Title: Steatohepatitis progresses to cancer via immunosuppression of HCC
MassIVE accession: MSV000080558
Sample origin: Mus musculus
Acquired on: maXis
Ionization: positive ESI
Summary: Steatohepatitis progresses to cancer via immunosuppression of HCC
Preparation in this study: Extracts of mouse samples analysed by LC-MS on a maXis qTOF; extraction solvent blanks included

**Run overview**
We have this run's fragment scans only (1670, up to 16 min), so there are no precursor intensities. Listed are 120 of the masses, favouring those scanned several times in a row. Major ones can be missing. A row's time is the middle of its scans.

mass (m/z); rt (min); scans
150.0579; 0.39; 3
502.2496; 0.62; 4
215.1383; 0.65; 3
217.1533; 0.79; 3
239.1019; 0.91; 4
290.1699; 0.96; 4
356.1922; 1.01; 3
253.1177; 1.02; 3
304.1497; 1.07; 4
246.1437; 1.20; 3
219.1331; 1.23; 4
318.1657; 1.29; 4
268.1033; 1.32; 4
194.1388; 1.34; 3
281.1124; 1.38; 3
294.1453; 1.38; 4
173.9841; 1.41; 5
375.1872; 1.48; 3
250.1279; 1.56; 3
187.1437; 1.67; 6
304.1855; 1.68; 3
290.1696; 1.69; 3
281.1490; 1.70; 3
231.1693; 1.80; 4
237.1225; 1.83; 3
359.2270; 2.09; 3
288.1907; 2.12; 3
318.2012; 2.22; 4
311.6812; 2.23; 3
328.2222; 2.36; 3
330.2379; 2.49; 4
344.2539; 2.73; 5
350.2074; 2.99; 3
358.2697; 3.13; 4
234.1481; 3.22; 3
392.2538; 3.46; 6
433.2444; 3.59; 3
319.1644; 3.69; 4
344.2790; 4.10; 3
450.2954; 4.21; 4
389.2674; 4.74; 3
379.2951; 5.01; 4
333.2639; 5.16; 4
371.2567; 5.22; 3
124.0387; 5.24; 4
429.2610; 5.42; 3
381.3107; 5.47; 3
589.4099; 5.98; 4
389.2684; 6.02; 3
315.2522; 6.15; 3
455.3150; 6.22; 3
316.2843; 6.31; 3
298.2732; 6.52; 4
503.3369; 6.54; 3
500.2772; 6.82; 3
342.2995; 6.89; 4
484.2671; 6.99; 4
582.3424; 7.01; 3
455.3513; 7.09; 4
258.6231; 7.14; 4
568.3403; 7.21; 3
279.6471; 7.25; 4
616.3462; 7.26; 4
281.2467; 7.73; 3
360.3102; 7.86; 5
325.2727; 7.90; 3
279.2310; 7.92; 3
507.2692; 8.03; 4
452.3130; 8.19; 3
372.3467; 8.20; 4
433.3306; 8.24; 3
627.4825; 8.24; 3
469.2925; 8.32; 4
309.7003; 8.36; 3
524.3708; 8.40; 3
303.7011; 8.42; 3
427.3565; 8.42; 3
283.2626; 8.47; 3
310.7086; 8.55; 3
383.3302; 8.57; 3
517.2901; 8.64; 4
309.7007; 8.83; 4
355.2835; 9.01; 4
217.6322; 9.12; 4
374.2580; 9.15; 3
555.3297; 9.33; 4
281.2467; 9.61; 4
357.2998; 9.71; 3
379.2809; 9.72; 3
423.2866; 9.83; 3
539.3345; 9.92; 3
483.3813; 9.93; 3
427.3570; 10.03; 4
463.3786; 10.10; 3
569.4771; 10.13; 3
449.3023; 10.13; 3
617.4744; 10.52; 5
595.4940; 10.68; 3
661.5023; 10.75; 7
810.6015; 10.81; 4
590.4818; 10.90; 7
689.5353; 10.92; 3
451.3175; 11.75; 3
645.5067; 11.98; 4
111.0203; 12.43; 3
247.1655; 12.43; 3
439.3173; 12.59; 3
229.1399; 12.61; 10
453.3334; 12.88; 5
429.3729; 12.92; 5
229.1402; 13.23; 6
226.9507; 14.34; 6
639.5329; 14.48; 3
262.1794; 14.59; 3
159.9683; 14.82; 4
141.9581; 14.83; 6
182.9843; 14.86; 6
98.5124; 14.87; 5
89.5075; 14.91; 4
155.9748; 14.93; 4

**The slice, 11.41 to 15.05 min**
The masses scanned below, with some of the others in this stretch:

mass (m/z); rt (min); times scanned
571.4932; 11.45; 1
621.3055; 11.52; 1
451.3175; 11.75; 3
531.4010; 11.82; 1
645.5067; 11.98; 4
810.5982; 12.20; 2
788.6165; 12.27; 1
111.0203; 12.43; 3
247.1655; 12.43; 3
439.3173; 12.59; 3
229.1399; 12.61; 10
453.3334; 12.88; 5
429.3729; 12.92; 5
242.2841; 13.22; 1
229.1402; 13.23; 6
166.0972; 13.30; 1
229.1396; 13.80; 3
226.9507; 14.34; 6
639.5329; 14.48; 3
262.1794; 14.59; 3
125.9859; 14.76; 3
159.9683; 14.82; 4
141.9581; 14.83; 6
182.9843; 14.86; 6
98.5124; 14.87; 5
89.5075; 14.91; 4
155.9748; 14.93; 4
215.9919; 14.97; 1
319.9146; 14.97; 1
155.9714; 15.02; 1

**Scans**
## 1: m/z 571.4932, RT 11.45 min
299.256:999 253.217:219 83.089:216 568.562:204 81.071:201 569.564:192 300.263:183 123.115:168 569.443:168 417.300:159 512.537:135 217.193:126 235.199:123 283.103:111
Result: Tentative composition C34H67O6+.

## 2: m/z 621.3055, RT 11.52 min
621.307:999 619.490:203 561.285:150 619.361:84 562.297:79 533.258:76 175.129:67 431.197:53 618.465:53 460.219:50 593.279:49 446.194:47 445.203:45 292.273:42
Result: Tentative composition C37H41N4O5+. A better scan would help confirm this.

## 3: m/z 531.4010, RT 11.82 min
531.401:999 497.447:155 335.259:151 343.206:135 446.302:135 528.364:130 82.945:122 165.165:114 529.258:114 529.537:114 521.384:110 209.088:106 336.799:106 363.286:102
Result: Tentative composition C33H55O5+. A better scan would help confirm this.

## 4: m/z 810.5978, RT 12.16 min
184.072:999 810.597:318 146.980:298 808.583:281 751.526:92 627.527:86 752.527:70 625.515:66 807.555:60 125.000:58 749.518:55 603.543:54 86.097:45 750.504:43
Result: Ion formula C44H86NNaO8P+; adduct and structure open. Estimated probability 0.95.
Peak assignments:
  86.097 C5H12N+
  751.526 C41H77NaO8P+ loss of C3H9N
  810.597 precursor

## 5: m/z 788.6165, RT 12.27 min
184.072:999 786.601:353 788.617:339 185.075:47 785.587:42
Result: PC 36:1, C44H86NO8P, [M+H]+; phosphatidylcholine by its class-specific fragments.
Peak assignments:
  184.072 C5H15NO4P+
  788.617 precursor

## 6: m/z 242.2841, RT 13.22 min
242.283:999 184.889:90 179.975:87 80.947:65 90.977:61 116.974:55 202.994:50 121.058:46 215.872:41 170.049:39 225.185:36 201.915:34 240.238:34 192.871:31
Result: Tentative composition C16H36N+.

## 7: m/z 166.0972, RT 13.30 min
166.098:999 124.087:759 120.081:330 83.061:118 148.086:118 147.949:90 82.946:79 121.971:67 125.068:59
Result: Ion C8H12N3O+, likely [M+H]+ of C8H11N3O; structure open. Estimated probability 0.92.
Chance of each structure for C8H11N3O [M+H]+:
  0.05 N-(4,6-dimethylpyrimidin-2-yl)acetamide, CC(=O)Nc1nc(C)cc(C)n1
  0.05 N-(2,5-dimethylpyrimidin-4-yl)acetamide, CC(=O)Nc1nc(C)ncc1C (in silico)
  0.90 other
Peak assignments:
  83.061 C4H7N2+ loss of C4H5NO
  124.087 C6H10N3+ loss of C2H2O
  148.086 C8H10N3+ loss of H2O
  166.098 precursor

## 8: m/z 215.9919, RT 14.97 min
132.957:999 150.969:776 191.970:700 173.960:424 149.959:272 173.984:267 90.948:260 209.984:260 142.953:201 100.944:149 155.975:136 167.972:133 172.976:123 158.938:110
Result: Reads as inorganic or metal-containing ion. Estimated probability 0.80.

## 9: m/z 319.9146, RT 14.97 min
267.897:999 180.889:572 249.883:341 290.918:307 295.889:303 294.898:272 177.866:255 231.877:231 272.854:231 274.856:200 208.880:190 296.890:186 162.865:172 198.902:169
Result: Losses from the precursor: C2H7N to 274.856. No formula scored well. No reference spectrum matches.

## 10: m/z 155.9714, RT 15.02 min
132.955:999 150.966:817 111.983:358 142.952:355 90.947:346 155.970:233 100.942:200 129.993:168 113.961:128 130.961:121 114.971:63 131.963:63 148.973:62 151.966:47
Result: Reads as inorganic or metal-containing ion. Estimated probability 0.80.

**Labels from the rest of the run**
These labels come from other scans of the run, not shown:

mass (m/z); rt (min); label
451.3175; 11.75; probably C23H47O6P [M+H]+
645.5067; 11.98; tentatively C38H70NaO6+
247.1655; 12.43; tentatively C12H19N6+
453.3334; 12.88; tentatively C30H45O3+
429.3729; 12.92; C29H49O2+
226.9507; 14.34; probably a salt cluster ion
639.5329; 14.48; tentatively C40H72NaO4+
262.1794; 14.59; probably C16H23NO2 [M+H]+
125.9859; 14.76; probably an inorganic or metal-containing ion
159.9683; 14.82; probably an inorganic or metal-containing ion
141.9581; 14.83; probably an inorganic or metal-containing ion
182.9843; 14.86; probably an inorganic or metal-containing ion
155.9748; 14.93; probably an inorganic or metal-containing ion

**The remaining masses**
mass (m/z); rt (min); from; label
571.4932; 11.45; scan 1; tentatively C34H67O6+
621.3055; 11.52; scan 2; tentatively C37H41N4O5+
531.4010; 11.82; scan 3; tentatively C33H55O5+
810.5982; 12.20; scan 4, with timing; probably [M+Na]+ of the molecule that gives 788.6165 (PC 36:1)
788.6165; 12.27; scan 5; PC 36:1, C44H86NO8P [M+H]+
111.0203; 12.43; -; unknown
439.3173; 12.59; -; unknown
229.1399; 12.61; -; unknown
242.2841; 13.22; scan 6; tentatively C16H36N+
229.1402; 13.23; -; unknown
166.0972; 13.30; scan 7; probably C8H11N3O [M+H]+
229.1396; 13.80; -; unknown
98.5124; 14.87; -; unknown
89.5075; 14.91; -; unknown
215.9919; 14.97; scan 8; probably an inorganic or metal-containing ion
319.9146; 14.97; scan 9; unknown
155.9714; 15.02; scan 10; probably an inorganic or metal-containing ion

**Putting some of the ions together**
- At 12.27 min, 2 masses probably come from one molecule, PC 36:1 (C44H86NO8P): 788.6165 [M+H]+ and 810.5982 [M+Na]+.